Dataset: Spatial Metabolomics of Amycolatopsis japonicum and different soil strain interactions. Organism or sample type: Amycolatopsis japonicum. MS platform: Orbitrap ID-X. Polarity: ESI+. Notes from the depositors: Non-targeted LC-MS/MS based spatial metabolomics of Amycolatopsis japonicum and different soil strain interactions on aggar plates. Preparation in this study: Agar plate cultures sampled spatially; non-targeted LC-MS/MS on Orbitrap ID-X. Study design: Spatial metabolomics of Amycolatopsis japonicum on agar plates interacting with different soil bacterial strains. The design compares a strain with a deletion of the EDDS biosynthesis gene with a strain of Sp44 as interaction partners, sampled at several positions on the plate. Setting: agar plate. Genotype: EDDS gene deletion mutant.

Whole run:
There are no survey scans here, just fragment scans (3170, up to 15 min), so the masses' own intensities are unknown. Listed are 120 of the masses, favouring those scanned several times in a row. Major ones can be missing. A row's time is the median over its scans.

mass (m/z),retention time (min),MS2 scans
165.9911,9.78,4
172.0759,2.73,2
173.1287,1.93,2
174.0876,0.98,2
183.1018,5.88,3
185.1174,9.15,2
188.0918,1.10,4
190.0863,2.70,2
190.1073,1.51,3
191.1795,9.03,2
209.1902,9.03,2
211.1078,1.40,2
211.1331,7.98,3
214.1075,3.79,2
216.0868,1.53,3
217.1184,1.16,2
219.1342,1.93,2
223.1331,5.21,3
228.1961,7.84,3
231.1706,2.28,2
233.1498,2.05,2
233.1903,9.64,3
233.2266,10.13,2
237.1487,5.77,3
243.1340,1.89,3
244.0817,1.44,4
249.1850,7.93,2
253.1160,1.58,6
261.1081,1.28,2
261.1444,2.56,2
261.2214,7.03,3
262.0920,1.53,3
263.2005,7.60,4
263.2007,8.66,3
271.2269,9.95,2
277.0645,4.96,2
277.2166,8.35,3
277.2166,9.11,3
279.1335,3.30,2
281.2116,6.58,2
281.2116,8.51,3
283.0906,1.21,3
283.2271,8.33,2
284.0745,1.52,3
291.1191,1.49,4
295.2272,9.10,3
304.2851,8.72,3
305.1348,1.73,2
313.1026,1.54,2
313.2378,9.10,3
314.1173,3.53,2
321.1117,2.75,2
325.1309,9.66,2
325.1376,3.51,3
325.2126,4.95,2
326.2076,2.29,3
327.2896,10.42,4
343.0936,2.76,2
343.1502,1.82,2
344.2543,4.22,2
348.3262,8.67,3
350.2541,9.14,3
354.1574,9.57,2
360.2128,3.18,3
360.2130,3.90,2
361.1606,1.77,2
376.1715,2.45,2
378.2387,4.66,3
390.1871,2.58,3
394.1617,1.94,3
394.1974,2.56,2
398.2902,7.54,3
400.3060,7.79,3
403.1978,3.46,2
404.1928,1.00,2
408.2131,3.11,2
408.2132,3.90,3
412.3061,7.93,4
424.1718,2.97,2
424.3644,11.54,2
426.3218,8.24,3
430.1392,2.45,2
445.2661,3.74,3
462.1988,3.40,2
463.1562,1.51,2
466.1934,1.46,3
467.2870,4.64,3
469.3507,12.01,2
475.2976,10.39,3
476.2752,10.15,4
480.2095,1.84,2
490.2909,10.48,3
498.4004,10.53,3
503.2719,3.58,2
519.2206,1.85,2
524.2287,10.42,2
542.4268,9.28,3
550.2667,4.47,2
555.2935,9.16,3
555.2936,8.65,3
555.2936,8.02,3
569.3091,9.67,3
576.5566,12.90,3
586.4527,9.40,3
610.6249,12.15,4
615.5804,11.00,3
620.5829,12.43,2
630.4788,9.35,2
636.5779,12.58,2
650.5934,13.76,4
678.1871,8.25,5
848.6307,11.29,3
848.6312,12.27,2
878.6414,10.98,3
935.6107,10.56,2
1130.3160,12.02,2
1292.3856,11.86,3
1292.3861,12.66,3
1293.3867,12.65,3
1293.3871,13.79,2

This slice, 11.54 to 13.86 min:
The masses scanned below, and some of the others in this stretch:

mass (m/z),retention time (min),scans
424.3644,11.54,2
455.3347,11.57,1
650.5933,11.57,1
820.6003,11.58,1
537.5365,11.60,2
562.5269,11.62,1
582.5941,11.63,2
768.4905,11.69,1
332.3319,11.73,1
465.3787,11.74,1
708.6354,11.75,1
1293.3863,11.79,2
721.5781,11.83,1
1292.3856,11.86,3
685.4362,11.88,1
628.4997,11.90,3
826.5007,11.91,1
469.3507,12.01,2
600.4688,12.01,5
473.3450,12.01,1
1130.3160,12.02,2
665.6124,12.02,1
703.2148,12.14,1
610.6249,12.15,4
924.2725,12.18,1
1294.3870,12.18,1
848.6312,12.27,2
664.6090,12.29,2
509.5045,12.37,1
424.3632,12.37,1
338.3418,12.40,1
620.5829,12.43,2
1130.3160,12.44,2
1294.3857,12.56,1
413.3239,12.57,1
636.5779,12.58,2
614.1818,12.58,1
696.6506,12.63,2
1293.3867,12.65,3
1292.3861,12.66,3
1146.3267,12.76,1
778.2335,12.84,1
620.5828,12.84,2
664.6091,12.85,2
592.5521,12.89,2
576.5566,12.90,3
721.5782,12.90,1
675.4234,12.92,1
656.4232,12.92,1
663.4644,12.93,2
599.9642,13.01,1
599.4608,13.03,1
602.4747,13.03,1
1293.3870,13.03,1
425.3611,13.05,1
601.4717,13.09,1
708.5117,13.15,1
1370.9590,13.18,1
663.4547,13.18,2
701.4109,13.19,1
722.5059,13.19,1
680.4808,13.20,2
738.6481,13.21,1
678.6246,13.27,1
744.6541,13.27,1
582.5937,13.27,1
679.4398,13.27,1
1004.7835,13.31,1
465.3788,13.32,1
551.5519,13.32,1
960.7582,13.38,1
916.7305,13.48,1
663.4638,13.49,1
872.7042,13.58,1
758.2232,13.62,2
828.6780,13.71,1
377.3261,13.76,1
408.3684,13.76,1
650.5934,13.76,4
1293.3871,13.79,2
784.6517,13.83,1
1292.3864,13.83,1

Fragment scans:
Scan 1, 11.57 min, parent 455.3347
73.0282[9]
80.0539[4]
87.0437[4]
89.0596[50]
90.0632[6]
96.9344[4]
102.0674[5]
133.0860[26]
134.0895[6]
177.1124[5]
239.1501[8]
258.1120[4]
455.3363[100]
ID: Low-mass fragments fit 133.0860 C6H13O3+, 89.0596 C4H9O2+, 87.0437 C4H7O2+, 73.0282 C3H5O2+.

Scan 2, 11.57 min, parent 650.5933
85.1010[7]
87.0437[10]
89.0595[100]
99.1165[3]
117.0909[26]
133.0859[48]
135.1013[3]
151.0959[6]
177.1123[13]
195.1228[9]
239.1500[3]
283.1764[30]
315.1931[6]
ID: Best ion formula, uncertain: C37H80NO7+. (p = 0.57).
Candidates for C37H76O7 [M+NH4]+, with the chance of each:
  CCCCCCCCCCCCCCCCCCCCCCCCCOCCOCCOCCOCCOCCOCCO (in silico), p=21%
  none of these, p=79%
Annotated peaks:
  m/z 85.1010 C6H13+
  m/z 87.0437 C4H7O2+
  m/z 117.0909 C6H13O2+
  m/z 151.0959 C6H15O4+
  m/z 195.1228 C8H19O5+

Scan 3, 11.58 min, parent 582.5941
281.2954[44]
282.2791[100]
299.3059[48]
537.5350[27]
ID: [M+NH4]+ of C36H72N2O2; a weak lead is N-[2-(hexadecanoylamino)ethyl]octadecanamide, CCCCCCCCCCCCCCCCCC(=O)NCCNC(=O)CCCCCCCCCCCCCCC or something close to it. (p = 0.65).
Annotated peaks:
  m/z 281.2954 C18H37N2+
  m/z 282.2791 C18H36NO+
  m/z 299.3059 C18H39N2O+
  m/z 537.5350 C34H69N2O2+ (loss of C2H7N)

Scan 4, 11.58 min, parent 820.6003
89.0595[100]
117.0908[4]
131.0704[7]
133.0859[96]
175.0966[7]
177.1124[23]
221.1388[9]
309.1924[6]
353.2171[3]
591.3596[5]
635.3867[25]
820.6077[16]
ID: Low-mass fragments fit 133.0859 C6H13O3+, 131.0704 C6H11O3+, 89.0595 C4H9O2+.

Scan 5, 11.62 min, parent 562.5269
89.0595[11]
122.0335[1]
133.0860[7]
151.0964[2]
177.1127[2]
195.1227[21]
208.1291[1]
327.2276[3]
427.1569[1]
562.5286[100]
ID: Low-mass fragments fit 151.0964 C6H15O4+, 133.0860 C6H13O3+, 89.0595 C4H9O2+.

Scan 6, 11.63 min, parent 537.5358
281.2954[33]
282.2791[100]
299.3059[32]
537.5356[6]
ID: [M+H]+ of C34H68N2O2; probably N-[2-(hexadecanoylamino)ethyl]hexadecanamide, CCCCCCCCCCCCCCCC(=O)NCCNC(=O)CCCCCCCCCCCCCCC or a near isomer. (p = 0.73).
Annotated peaks:
  m/z 281.2954 C18H37N2+
  m/z 282.2791 C18H36NO+
  m/z 299.3059 C18H39N2O+
  m/z 537.5356 precursor

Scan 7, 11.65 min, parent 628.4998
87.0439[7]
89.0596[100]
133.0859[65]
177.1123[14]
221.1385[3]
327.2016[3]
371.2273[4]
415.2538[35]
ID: [M+NH4]+ of C32H66O10; a weak lead is CCCCCCCCCCCCCCOCCOCCOCCOCCOCCOCCOCCOCCOCCO or something close to it. (p = 0.66). Class: Organooxygen compounds.
Annotated peaks:
  m/z 87.0439 C4H7O2+
  m/z 89.0596 C4H9O2+
  m/z 133.0859 C6H13O3+
  m/z 177.1123 C8H17O4+
  m/z 415.2538 C18H39O10+

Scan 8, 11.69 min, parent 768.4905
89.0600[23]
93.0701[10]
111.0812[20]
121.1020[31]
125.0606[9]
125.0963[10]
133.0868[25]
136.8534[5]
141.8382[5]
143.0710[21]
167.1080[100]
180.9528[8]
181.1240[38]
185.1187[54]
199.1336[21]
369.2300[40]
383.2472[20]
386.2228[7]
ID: Best ion formula, uncertain: C41H70NO12+. Another ion of the same compound would help confirm this.

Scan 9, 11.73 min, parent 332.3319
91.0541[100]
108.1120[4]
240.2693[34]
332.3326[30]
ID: [M]+ of C23H42N; a weak lead is Benzyl-dimethyl-tetradecylammonium, CCCCCCCCCCCCCC[N+](C)(C)Cc1ccccc1 or something close to it. (p = 0.66).
Annotated peaks:
  m/z 91.0541 C7H7+
  m/z 240.2693 C16H34N+ (loss of C7H8)
  m/z 332.3326 precursor

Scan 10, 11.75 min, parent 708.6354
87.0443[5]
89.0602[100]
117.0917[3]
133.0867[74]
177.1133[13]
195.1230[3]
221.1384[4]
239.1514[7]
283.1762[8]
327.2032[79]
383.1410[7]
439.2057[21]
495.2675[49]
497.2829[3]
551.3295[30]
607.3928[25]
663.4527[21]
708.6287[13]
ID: Low-mass fragments fit 89.0602 C4H9O2+, 87.0443 C4H7O2+.

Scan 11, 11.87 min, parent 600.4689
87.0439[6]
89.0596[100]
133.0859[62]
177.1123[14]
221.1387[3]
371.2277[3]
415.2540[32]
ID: [M+NH4]+ of C30H62O10; probably Polidocanol, CCCCCCCCCCCCOCCOCCOCCOCCOCCOCCOCCOCCOCCO or a near isomer. (p = 0.86). Class: Organooxygen compounds.
Annotated peaks:
  m/z 87.0439 C4H7O2+
  m/z 89.0596 C4H9O2+
  m/z 133.0859 C6H13O3+
  m/z 177.1123 C8H17O4+
  m/z 415.2540 C18H39O10+

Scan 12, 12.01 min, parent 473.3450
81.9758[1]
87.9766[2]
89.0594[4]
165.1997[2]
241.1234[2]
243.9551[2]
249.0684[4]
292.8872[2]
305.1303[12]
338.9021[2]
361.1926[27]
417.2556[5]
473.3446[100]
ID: Best ion formula, uncertain: C24H50NaO7+. Another ion of the same compound would help confirm this.

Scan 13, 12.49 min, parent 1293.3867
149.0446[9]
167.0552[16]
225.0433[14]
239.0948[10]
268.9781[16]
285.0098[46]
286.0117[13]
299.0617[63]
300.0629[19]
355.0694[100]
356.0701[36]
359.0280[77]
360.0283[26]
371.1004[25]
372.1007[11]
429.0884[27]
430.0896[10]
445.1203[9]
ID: Reads as siloxane background ion. (p = 0.95)

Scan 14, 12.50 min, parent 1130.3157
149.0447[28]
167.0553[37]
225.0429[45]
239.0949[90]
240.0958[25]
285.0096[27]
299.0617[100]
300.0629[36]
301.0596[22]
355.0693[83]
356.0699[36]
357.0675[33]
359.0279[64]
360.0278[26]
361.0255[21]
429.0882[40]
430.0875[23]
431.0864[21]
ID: Reads as siloxane background ion. (p = 0.95)

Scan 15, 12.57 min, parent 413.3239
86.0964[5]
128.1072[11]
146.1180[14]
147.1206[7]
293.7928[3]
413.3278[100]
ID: Low-mass fragments fit 146.1180 C7H16NO2+, 128.1072 C7H14NO+, 86.0964 C5H12N+.

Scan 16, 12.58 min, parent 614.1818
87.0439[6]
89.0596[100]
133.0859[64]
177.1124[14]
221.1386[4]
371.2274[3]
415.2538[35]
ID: Low-mass fragments fit 133.0859 C6H13O3+, 89.0596 C4H9O2+, 87.0439 C4H7O2+.

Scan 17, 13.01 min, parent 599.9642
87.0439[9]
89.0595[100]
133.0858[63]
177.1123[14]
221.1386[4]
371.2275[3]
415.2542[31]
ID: Low-mass fragments fit 133.0858 C6H13O3+, 89.0595 C4H9O2+, 87.0439 C4H7O2+.

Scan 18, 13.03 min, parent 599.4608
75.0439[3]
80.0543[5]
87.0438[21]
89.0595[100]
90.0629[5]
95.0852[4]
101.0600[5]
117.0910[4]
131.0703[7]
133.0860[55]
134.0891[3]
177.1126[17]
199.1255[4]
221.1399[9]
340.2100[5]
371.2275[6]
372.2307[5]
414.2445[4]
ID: Low-mass fragments fit 133.0860 C6H13O3+, 131.0703 C6H11O3+, 101.0600 C5H9O2+, 89.0595 C4H9O2+, 87.0438 C4H7O2+.

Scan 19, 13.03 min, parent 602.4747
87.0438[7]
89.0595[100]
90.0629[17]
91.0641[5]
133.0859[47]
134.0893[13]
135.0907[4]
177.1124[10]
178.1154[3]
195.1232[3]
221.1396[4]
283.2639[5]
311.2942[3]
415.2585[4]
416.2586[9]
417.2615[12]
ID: [M+NH4]+ of C30H62O10; probably Polidocanol, CCCCCCCCCCCCOCCOCCOCCOCCOCCOCCOCCOCCOCCO or a near isomer. (p = 0.73) Class: Organooxygen compounds. What was isolated is the M+2 isotope of that ion.

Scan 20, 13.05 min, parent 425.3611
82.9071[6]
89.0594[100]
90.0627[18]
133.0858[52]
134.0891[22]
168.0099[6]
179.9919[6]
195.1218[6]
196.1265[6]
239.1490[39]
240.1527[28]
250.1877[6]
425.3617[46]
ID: Low-mass fragments fit 133.0858 C6H13O3+, 89.0594 C4H9O2+.

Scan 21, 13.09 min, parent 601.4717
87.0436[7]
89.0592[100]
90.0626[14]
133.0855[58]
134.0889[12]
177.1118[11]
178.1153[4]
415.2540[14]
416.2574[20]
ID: [M+NH4]+ of C30H62O10; probably Polidocanol, CCCCCCCCCCCCOCCOCCOCCOCCOCCOCCOCCOCCOCCO or a near isomer. What was isolated is the M+1 isotope of that ion. (p = 0.77)

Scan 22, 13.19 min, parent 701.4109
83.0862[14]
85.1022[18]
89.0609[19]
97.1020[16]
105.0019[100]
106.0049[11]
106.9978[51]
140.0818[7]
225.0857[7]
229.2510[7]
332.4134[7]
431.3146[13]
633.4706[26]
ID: Best ion formula, uncertain: C42H63KO4P+. Another ion of the same compound would help confirm this.

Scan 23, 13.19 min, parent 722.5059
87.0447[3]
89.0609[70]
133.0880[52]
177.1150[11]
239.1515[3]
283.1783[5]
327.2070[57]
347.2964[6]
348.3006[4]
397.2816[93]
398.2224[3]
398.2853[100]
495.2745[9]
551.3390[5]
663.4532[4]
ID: Best ion formula, uncertain: C37H72NO12+. This spectrum alone may not be enough to confirm it.

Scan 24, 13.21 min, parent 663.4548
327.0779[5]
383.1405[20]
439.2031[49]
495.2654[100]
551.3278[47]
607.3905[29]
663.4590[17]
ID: [M+H]+, C42H63O4P, CC(C)(C)c1ccc(OP(=O)(Oc2ccc(C(C)(C)C)cc2C(C)(C)C)Oc2ccc(C(C)(C)C)cc2C(C)(C)C)c(C(C)(C)C)c1, Tris(2,4-di-tert-butylphenyl)phosphate [level 2]. Class: Organic phosphoric acids and derivatives.
Annotated peaks:
  m/z 383.1405 C22H24O4P+
  m/z 439.2031 C26H32O4P+
  m/z 495.2654 C30H40O4P+
  m/z 551.3278 C34H48O4P+
  m/z 607.3905 C38H56O4P+ (loss of C4H8)
  m/z 663.4590 precursor

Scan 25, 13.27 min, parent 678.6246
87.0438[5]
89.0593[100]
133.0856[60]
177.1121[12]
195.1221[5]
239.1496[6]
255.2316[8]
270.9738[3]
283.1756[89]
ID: Low-mass fragments fit 133.0856 C6H13O3+, 89.0593 C4H9O2+, 87.0438 C4H7O2+.

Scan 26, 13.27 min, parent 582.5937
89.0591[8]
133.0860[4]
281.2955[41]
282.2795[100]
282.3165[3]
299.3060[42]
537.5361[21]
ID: [M+NH4]+ of C36H72N2O2; a weak lead is N-[2-(hexadecanoylamino)ethyl]octadecanamide, CCCCCCCCCCCCCCCCCC(=O)NCCNC(=O)CCCCCCCCCCCCCCC or something close to it. (p = 0.65).
Annotated peaks:
  m/z 281.2955 C18H37N2+
  m/z 282.2795 C18H36NO+
  m/z 299.3060 C18H39N2O+
  m/z 537.5361 C34H69N2O2+ (loss of C2H7N)

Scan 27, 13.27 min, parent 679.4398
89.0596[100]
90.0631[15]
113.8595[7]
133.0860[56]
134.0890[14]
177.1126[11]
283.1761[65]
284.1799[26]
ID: Best ion formula, uncertain: C33H68KO11+. (p = 0.88). Class: Organooxygen compounds. Another ion of the same compound would help confirm this.
Annotated peaks:
  m/z 89.0596 C4H9O2+
  m/z 133.0860 C6H13O3+
  m/z 177.1126 C8H17O4+

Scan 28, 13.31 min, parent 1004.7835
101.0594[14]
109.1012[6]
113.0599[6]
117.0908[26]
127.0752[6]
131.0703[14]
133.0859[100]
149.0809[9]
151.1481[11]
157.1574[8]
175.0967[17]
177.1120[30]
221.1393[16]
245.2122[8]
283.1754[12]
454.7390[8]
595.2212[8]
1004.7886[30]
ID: Low-mass fragments fit 151.1481 C11H19+, 149.0809 C6H13O4+, 133.0859 C6H13O3+, 131.0703 C6H11O3+, 127.0752 C7H11O2+, 117.0908 C6H13O2+, 113.0599 C6H9O2+, 109.1012 C8H13+, 101.0594 C5H9O2+.

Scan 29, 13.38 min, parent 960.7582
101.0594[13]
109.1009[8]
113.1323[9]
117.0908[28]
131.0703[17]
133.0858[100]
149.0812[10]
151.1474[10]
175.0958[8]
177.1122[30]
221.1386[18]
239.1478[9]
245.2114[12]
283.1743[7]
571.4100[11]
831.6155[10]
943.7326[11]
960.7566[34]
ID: Precursor loses NH3 to 943.7326. Low-mass fragments fit 151.1474 C11H19+, 133.0858 C6H13O3+, 131.0703 C6H11O3+, 117.0908 C6H13O2+, 113.1323 C8H17+, 109.1009 C8H13+, 101.0594 C5H9O2+.

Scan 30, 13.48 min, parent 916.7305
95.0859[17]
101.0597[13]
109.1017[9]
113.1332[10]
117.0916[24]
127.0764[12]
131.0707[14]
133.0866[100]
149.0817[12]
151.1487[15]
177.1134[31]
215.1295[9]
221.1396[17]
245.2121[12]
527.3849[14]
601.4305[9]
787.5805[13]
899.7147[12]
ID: Low-mass fragments fit 149.0817 C7H9N4+, 131.0707 C6H11O3+, 101.0597 C5H9O2+, 95.0859 C7H11+.

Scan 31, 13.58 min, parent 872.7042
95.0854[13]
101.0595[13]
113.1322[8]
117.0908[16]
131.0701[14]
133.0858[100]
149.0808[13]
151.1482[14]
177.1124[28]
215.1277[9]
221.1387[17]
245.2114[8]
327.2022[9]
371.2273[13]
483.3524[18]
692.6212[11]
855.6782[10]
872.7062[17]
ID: Best ion formula, uncertain: C46H98NO13+. (p = 0.51).
Annotated peaks:
  m/z 95.0854 C7H11+
  m/z 101.0595 C5H9O2+
  m/z 113.1322 C8H17+
  m/z 117.0908 C6H13O2+
  m/z 131.0701 C6H11O3+
  m/z 149.0808 C6H13O4+
  m/z 151.1482 C11H19+
  m/z 215.1277 C11H19O4+
  m/z 245.2114 C14H29O3+
  m/z 327.2022 C14H31O8+
  m/z 371.2273 C16H35O9+
  m/z 483.3524 C24H51O9+
  m/z 855.6782 C46H95O13+ (loss of NH3)
  m/z 872.7062 precursor

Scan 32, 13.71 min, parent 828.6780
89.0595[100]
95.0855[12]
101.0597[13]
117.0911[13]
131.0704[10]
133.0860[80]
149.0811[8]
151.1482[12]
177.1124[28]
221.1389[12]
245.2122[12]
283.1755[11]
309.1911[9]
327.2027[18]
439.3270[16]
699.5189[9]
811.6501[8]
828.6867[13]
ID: Low-mass fragments fit 151.1482 C11H19+, 133.0860 C6H13O3+, 131.0704 C6H11O3+, 117.0911 C6H13O2+, 101.0597 C5H9O2+, 95.0855 C7H11+, 89.0595 C4H9O2+.

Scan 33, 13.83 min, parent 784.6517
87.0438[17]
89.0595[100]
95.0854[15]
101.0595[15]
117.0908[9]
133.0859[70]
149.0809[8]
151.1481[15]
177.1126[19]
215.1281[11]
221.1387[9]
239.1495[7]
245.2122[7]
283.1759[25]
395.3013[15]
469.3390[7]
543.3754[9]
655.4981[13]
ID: C42H90NO11+; most likely C42H86O11 as [M+NH4]+. No structure assigned. (p = 0.78).
Annotated peaks:
  m/z 87.0438 C4H7O2+
  m/z 95.0854 C7H11+
  m/z 101.0595 C5H9O2+
  m/z 117.0908 C6H13O2+
  m/z 149.0809 C6H13O4+
  m/z 151.1481 C11H19+
  m/z 215.1281 C11H19O4+
  m/z 239.1495 C10H23O6+
  m/z 283.1759 C12H27O7+
  m/z 395.3013 C20H43O7+
  m/z 543.3754 C26H55O11+
  m/z 655.4981 C34H71O11+

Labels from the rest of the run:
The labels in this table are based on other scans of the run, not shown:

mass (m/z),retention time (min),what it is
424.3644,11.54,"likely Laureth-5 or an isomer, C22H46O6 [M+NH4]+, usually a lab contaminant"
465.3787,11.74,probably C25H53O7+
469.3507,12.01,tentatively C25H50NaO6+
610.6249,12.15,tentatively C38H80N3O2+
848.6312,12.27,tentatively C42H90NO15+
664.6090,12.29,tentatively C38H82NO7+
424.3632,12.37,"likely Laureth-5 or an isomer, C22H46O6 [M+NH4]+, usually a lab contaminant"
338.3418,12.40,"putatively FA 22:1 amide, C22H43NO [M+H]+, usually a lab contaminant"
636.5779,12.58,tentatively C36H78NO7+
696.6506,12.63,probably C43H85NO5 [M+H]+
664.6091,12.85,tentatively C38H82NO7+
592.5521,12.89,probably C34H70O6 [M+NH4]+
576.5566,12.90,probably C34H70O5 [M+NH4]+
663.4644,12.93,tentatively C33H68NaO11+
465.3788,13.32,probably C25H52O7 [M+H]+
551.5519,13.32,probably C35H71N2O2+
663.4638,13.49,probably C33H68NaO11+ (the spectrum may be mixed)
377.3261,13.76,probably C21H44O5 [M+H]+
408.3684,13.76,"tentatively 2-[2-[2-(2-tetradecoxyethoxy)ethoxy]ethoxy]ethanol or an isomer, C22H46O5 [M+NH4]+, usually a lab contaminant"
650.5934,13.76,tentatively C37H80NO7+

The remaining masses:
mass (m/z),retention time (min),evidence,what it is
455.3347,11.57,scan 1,not assigned
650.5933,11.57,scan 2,tentatively C37H80NO7+
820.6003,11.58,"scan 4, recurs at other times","not assigned (perhaps background, or a peak's tail)"
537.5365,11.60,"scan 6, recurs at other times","likely N-[2-(hexadecanoylamino)ethyl]hexadecanamide or an isomer, C34H68N2O2 [M+H]+, usually a lab contaminant (perhaps background, or a peak's tail)"
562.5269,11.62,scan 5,not assigned
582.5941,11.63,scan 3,"tentatively N-[2-(hexadecanoylamino)ethyl]octadecanamide or an isomer, C36H72N2O2 [M+NH4]+, usually a lab contaminant"
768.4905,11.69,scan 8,tentatively C41H70NO12+
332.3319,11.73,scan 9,"tentatively Benzyl-dimethyl-tetradecylammonium or an isomer, C23H42N [M]+, usually a lab contaminant"
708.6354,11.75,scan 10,not assigned
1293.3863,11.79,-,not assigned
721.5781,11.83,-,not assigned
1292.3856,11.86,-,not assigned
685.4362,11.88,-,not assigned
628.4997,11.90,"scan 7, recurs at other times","tentatively CCCCCCCCCCCCCCOCCOCCOCCOCCOCCOCCOCCOCCOCCO or an isomer, C32H66O10 [M+NH4]+, usually a lab contaminant (perhaps background, or a peak's tail)"
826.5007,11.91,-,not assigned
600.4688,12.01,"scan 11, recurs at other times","likely Polidocanol or an isomer, C30H62O10 [M+NH4]+, usually a lab contaminant (perhaps background, or a peak's tail)"
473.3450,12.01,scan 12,tentatively C24H50NaO7+
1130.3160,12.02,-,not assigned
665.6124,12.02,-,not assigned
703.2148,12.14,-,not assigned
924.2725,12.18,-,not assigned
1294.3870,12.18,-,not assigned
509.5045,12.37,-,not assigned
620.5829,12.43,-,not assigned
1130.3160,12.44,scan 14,probably a siloxane background ion
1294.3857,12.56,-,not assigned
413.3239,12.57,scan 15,not assigned
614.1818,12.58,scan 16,not assigned
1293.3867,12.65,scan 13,probably a siloxane background ion
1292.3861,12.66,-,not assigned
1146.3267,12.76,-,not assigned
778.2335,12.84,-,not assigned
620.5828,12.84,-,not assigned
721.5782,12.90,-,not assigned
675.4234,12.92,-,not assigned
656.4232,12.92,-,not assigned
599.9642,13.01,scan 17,not assigned
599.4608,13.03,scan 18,not assigned
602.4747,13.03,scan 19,perhaps an isotope peak of C30H66NO10+
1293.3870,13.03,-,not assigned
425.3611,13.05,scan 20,not assigned
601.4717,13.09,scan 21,perhaps an isotope peak of C30H66NO10+
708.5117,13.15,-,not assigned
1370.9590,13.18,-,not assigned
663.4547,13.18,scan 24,"putatively Tris(2,4-di-tert-butylphenyl)phosphate, C42H63O4P [M+H]+, usually a lab contaminant"
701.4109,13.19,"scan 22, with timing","probably [M+K]+ of the molecule that gives 663.4547 (putatively Tris(2,4-di-tert-butylphenyl)phosphate), usually a lab contaminant"
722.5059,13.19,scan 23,tentatively C37H72NO12+
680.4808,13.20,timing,"probably [M+NH4]+ of the molecule that gives 663.4547 (putatively Tris(2,4-di-tert-butylphenyl)phosphate), usually a lab contaminant"
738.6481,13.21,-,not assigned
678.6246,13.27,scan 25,not assigned
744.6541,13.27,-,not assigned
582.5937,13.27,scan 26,"tentatively N-[2-(hexadecanoylamino)ethyl]octadecanamide or an isomer, C36H72N2O2 [M+NH4]+, usually a lab contaminant"
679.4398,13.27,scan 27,tentatively C33H68KO11+
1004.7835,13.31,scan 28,not assigned
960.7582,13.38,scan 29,not assigned
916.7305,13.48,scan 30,not assigned
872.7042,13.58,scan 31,tentatively C46H98NO13+
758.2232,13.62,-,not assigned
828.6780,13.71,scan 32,not assigned
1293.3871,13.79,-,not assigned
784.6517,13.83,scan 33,probably C42H86O11 [M+NH4]+
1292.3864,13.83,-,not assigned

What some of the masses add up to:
- At 13.18 min, 3 masses probably come from one molecule, putatively Tris(2,4-di-tert-butylphenyl)phosphate (C42H63O4P), usually a lab contaminant: 663.4547 [M+H]+, 680.4808 [M+NH4]+ and 701.4109 [M+K]+.